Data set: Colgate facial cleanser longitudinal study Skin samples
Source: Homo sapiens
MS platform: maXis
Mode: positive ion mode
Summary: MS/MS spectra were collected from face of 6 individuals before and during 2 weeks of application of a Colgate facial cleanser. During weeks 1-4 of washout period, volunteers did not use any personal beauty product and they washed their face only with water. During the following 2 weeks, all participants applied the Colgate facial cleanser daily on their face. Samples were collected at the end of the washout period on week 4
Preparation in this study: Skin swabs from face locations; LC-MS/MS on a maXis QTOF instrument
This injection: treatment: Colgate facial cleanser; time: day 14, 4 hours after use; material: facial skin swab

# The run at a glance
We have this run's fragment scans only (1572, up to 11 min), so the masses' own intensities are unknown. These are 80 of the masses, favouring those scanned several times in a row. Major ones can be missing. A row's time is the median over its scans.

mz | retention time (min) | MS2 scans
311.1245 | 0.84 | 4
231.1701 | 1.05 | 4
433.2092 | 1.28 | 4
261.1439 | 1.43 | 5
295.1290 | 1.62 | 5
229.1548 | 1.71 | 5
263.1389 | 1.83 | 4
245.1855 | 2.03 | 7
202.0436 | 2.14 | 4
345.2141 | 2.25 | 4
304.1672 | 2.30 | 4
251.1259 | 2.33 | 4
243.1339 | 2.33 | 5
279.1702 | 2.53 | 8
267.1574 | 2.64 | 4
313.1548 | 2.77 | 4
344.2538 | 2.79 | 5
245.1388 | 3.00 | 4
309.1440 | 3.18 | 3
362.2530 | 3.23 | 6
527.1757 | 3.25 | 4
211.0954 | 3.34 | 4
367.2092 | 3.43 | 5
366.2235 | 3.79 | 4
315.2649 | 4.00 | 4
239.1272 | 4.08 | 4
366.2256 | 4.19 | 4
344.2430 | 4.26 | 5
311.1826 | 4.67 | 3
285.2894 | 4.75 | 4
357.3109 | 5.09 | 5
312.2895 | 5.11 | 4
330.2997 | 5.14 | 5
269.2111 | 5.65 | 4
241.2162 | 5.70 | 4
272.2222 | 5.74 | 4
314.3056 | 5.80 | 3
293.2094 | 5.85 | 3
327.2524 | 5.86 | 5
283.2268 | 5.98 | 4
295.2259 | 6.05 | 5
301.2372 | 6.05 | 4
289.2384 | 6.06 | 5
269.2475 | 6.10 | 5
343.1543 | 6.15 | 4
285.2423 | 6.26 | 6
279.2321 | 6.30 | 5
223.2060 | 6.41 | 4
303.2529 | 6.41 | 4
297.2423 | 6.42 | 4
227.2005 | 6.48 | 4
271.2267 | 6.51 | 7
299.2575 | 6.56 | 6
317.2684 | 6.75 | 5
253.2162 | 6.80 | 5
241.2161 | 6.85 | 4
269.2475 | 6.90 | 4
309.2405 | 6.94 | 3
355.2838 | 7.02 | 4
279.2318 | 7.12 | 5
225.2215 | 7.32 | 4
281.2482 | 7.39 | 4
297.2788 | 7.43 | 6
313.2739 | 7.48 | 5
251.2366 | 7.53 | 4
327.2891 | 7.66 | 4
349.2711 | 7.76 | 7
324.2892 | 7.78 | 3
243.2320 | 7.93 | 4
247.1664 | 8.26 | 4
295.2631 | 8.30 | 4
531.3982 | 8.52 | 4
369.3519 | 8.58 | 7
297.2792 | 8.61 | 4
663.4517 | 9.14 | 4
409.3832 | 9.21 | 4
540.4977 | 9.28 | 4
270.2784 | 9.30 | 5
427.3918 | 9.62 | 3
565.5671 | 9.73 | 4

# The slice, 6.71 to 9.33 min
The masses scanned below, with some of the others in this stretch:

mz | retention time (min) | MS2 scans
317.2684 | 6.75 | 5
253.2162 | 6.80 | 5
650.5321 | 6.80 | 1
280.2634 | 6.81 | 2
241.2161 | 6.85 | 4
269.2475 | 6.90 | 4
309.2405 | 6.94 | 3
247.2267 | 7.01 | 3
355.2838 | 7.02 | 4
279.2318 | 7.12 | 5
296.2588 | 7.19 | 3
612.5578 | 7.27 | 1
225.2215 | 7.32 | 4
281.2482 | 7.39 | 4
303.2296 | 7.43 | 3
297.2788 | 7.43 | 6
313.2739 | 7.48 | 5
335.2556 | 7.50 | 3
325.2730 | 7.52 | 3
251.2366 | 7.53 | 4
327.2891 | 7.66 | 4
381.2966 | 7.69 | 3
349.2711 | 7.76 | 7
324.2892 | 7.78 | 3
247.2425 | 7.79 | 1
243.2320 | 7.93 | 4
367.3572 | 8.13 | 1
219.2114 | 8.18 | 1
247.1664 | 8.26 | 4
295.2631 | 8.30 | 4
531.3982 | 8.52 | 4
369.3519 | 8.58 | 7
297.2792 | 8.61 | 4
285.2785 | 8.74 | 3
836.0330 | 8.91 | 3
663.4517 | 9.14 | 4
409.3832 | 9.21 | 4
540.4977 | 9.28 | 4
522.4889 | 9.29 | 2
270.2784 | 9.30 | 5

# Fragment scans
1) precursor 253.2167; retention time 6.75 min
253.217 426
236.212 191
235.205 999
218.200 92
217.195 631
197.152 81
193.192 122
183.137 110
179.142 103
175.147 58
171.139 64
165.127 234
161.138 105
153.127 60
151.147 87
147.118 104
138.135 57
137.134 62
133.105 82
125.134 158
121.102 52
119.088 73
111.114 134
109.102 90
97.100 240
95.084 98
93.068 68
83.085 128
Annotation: The ion is C16H29O2+. Confidence 0.99.
Peak assignments: 83.085 C6H11+ (loss of C10H18O2); 97.100 C7H13+ (loss of C9H16O2); 109.102 C8H13+ (loss of C8H16O2); 121.102 C9H13+ (loss of C7H16O2); 125.134 C9H17+ (loss of C7H12O2); 153.127 C10H17O+ (loss of C6H12O); 165.127 C11H17O+ (loss of C5H12O); 171.139 C10H19O2+ (loss of C6H10); 175.147 C13H19+; 179.142 C12H19O+ (loss of C4H10O); 183.137 C11H19O2+ (loss of C5H10); 217.195 C16H25+ (loss of 2 H2O); 235.205 C16H27O+ (loss of H2O); 253.217 C16H29O2+ (precursor)

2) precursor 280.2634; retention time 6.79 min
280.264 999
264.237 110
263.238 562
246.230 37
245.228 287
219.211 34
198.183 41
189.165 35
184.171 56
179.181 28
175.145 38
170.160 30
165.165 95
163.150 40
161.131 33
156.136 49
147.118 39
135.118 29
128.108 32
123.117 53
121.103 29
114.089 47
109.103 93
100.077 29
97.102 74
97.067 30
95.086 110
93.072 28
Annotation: The ion is C18H34NO+. Confidence 0.99.
Peak assignments: 95.086 C7H11+ (loss of C11H23NO); 97.102 C7H13+ (loss of C11H21NO); 100.077 C5H10NO+ (loss of C13H24); 109.103 C8H13+ (loss of C10H21NO); 123.117 C9H15+ (loss of C9H19NO); 128.108 C7H14NO+ (loss of C11H20); 135.118 C10H15+ (loss of C8H19NO); 147.118 C11H15+; 165.165 C12H21+ (loss of C6H13NO); 179.181 C13H23+ (loss of C5H11NO); 184.171 C11H22NO+ (loss of C7H12); 219.211 C16H27+ (loss of C2H7NO); 245.228 C18H29+ (loss of H2O + NH3); 263.238 C18H31O+ (loss of NH3); 280.264 C18H34NO+ (precursor)

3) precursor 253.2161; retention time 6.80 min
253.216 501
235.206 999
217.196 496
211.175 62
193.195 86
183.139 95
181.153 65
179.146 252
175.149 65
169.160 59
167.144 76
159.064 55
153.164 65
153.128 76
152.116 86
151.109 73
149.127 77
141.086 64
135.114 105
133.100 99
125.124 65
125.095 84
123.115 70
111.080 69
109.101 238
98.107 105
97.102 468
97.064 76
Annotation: The ion is C16H29O2+. May be an in-source fragment. Confidence 0.99.
Peak assignments: 97.102 C7H13+ (loss of C9H16O2); 109.101 C8H13+ (loss of C8H16O2); 111.080 C7H11O+ (loss of C9H18O); 133.100 C10H13+; 153.128 C10H17O+ (loss of C6H12O); 153.164 C11H21+ (loss of C5H8O2); 167.144 C11H19O+ (loss of C5H10O); 169.160 C11H21O+ (loss of C5H8O); 175.149 C13H19+; 183.139 C11H19O2+ (loss of C5H10); 193.195 C14H25+ (loss of C2H4O2); 217.196 C16H25+ (loss of 2 H2O); 235.206 C16H27O+ (loss of H2O); 253.216 C16H29O2+ (precursor)

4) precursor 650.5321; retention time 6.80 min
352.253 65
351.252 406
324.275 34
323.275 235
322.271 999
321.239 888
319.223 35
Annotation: Formula candidates: C34H72N3O8+, score 0.14. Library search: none.

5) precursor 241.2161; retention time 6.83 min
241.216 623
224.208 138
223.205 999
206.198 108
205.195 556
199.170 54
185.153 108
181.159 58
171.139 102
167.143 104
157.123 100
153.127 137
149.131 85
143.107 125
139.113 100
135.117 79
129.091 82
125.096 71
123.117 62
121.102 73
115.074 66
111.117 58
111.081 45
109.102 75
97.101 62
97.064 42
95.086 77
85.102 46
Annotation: Ion C15H29O2+, likely [M+H]+ of C15H28O2; structure open. Confidence 0.94.
Peak assignments: 85.102 C6H13+ (loss of C9H16O2); 95.086 C7H11+ (loss of C8H18O2); 97.064 C6H9O+ (loss of C9H20O); 97.101 C7H13+ (loss of C8H16O2); 109.102 C8H13+ (loss of C7H16O2); 111.081 C7H11O+ (loss of C8H18O); 111.117 C8H15+ (loss of C7H14O2); 121.102 C9H13+; 123.117 C9H15+ (loss of C6H14O2); 125.096 C8H13O+ (loss of C7H16O); 129.091 C7H13O2+ (loss of C8H16); 139.113 C9H15O+ (loss of C6H14O); 143.107 C8H15O2+ (loss of C7H14); 153.127 C10H17O+ (loss of C5H12O); 157.123 C9H17O2+ (loss of C6H12); 167.143 C11H19O+ (loss of C4H10O); 171.139 C10H19O2+ (loss of C5H10); 181.159 C12H21O+ (loss of C3H8O); 185.153 C11H21O2+ (loss of C4H8); 199.170 C12H23O2+ (loss of C3H6); 205.195 C15H25+ (loss of 2 H2O); 223.205 C15H27O+ (loss of H2O); 241.216 C15H29O2+ (precursor)

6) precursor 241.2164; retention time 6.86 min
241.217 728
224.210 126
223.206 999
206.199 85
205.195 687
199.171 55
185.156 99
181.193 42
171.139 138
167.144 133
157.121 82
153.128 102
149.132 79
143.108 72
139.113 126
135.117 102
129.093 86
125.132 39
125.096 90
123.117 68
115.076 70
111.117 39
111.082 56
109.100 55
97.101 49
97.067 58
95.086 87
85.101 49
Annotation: Ion C15H29O2+, likely [M+H]+ of C15H28O2; structure open. Confidence 0.94.
Peak assignments: 85.101 C6H13+ (loss of C9H16O2); 95.086 C7H11+ (loss of C8H18O2); 97.101 C7H13+ (loss of C8H16O2); 111.082 C7H11O+ (loss of C8H18O); 115.076 C6H11O2+ (loss of C9H18); 123.117 C9H15+ (loss of C6H14O2); 125.096 C8H13O+ (loss of C7H16O); 139.113 C9H15O+ (loss of C6H14O); 143.108 C8H15O2+ (loss of C7H14); 153.128 C10H17O+ (loss of C5H12O); 157.121 C9H17O2+ (loss of C6H12); 167.144 C11H19O+ (loss of C4H10O); 171.139 C10H19O2+ (loss of C5H10); 199.171 C12H23O2+ (loss of C3H6); 205.195 C15H25+ (loss of 2 H2O); 223.206 C15H27O+ (loss of H2O); 241.217 C15H29O2+ (precursor)

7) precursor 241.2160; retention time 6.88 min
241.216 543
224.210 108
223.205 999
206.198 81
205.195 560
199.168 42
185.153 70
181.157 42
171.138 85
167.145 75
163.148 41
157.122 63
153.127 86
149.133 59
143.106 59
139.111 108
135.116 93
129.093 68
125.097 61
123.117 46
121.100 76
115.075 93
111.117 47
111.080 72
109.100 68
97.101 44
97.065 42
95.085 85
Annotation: Ion C15H29O2+, likely [M+H]+ of C15H28O2; structure open. Confidence 0.94.
Peak assignments: 95.085 C7H11+ (loss of C8H18O2); 97.065 C6H9O+ (loss of C9H20O); 97.101 C7H13+ (loss of C8H16O2); 111.080 C7H11O+ (loss of C8H18O); 111.117 C8H15+ (loss of C7H14O2); 115.075 C6H11O2+ (loss of C9H18); 121.100 C9H13+; 123.117 C9H15+ (loss of C6H14O2); 125.097 C8H13O+ (loss of C7H16O); 139.111 C9H15O+ (loss of C6H14O); 143.106 C8H15O2+ (loss of C7H14); 153.127 C10H17O+ (loss of C5H12O); 157.122 C9H17O2+ (loss of C6H12); 163.148 C12H19+; 171.138 C10H19O2+ (loss of C5H10); 185.153 C11H21O2+ (loss of C4H8); 199.168 C12H23O2+ (loss of C3H6); 205.195 C15H25+ (loss of 2 H2O); 223.205 C15H27O+ (loss of H2O); 241.216 C15H29O2+ (precursor)

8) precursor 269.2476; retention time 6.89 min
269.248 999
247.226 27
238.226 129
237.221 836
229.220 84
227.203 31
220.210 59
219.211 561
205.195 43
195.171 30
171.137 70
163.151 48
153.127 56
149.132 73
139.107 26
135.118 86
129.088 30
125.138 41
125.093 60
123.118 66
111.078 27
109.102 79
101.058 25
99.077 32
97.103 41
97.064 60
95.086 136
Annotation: The ion is C17H33O2+. Confidence 1.00. Class: Fatty Acyls.
Peak assignments: 95.086 C7H11+ (loss of C10H22O2); 97.064 C6H9O+ (loss of C11H24O); 97.103 C7H13+ (loss of C10H20O2); 109.102 C8H13+ (loss of C9H20O2); 123.118 C9H15+ (loss of C8H18O2); 135.118 C10H15+; 153.127 C10H17O+ (loss of C7H16O); 171.137 C10H19O2+ (loss of C7H14); 205.195 C15H25+; 219.211 C16H27+; 237.221 C16H29O+ (loss of CH4O); 269.248 C17H33O2+ (precursor)

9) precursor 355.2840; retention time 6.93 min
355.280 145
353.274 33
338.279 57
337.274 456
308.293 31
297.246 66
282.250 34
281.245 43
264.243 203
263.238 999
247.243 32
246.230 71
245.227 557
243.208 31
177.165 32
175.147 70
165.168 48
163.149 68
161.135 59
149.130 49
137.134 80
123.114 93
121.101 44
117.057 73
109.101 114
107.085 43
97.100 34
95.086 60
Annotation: Ion C21H39O4+, likely [M+H]+ of C21H38O4; structure open. Confidence 0.95. Class: Fatty Acyls.
Peak assignments: 95.086 C7H11+; 107.085 C8H11+; 109.101 C8H13+; 121.101 C9H13+; 137.134 C10H17+; 163.149 C12H19+ (loss of C9H20O4); 175.147 C13H19+; 245.227 C18H29+; 263.238 C18H31O+ (loss of C3H8O3); 337.274 C21H37O3+ (loss of H2O)

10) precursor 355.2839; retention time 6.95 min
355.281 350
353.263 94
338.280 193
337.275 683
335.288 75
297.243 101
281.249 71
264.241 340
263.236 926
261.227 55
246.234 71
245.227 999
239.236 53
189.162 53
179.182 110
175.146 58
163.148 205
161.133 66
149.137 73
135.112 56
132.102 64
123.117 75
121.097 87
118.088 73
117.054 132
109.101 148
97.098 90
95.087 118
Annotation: Lipid MG 18:2 (C21H38O4, [M+H]+); chains and positions are not fixed. Confidence 0.93.
Peak assignments: 95.087 C7H11+; 109.101 C8H13+; 117.054 C5H9O3+; 123.117 C9H15+; 161.133 C12H17+; 163.148 C12H19+ (loss of C9H20O4); 239.236 C16H31O+ (loss of C5H8O3); 245.227 C18H29+; 263.236 C18H31O+ (loss of C3H8O3); 281.249 C18H33O2+ (loss of C3H6O2); 297.243 C18H33O3+ (loss of C3H6O); 337.275 C21H37O3+ (loss of H2O); 355.281 C21H39O4+ (precursor)

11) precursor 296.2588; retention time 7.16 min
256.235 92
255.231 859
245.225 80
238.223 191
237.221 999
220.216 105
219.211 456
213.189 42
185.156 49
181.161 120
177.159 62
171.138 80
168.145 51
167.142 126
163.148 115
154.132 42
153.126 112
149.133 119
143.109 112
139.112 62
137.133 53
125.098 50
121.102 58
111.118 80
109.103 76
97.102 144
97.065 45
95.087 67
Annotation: The ion is C18H34NO2+. Another ion of the same compound would help confirm this. Confidence 0.90.
Peak assignments: 95.087 C7H11+; 97.065 C6H9O+ (loss of C12H25NO); 97.102 C7H13+ (loss of C11H21NO2); 111.118 C8H15+ (loss of C10H19NO2); 121.102 C9H13+ (loss of C9H21NO2); 125.098 C8H13O+ (loss of C10H21NO); 137.133 C10H17+ (loss of C8H17NO2); 139.112 C9H15O+ (loss of C9H19NO); 149.133 C11H17+ (loss of C7H17NO2); 163.148 C12H19+ (loss of C6H15NO2); 171.138 C10H19O2+ (loss of C8H15N); 219.211 C16H27+ (loss of C2H7NO2); 237.221 C16H29O+ (loss of C2H5NO); 255.231 C16H31O2+ (loss of C2H3N)

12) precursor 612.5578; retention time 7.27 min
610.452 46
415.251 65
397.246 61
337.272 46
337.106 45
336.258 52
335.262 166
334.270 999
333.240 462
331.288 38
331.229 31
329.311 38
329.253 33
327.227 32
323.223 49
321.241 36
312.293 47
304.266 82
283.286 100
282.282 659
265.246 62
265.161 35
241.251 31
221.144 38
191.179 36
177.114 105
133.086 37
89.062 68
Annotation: Formula candidates: C37H74NO5+, score 0.45. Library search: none.

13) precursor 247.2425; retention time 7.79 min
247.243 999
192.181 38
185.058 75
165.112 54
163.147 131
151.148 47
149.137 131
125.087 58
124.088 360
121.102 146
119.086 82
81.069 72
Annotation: Fragments with one fitting formula: 121.102 C9H13+, 119.086 C9H11+. No formula scored well. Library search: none.

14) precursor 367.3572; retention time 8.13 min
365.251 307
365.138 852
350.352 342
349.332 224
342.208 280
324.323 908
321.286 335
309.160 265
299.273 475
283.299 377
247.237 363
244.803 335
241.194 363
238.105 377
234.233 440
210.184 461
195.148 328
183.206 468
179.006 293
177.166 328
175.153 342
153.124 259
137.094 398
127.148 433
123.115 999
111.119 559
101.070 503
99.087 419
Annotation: Ion formula probably C24H47O2+. Much of the strong signal is not assigned to this ion.

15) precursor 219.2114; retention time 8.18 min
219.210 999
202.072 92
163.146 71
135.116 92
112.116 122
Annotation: Ion formula probably C16H27+. May be an in-source fragment.

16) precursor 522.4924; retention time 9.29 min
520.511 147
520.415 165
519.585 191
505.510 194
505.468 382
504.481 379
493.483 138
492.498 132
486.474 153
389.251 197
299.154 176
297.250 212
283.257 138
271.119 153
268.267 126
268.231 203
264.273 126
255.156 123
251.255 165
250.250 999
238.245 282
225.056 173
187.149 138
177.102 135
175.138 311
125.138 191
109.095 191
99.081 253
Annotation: Precursor loses NH3 to 505.468, H2O to 504.481, 2 H2O to 486.474. No formula scored well. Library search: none.

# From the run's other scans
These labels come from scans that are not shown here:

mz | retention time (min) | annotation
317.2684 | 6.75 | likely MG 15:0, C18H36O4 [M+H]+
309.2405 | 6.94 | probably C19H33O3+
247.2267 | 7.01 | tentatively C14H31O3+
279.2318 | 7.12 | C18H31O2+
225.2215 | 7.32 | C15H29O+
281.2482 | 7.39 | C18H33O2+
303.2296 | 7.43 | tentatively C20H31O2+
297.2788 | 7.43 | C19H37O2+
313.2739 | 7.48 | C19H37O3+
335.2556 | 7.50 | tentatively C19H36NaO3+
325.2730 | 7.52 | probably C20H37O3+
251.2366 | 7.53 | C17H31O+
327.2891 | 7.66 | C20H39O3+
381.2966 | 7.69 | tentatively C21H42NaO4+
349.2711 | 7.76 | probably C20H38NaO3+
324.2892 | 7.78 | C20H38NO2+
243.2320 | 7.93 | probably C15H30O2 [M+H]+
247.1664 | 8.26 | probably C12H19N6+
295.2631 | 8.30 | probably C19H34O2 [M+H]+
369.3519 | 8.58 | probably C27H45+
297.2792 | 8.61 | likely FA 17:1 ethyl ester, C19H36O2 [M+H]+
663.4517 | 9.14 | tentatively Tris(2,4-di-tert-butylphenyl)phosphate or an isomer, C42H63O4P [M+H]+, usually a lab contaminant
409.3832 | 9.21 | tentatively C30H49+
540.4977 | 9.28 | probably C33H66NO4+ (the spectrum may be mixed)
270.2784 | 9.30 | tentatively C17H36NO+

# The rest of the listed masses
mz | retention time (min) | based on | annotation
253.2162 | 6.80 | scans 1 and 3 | C16H29O2+
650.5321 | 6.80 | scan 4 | not assigned
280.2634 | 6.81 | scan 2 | C18H34NO+
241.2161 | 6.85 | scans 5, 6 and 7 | probably C15H28O2 [M+H]+
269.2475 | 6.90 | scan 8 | C17H33O2+
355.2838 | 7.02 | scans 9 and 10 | MG 18:2, C21H38O4 [M+H]+
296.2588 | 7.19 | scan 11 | probably C18H34NO2+
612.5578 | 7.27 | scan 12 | not assigned
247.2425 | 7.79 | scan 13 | not assigned
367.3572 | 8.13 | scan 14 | tentatively C24H47O2+ (the spectrum may be mixed)
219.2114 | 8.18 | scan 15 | tentatively C16H27+
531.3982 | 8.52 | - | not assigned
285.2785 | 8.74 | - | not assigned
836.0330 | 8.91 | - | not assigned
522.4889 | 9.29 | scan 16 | not assigned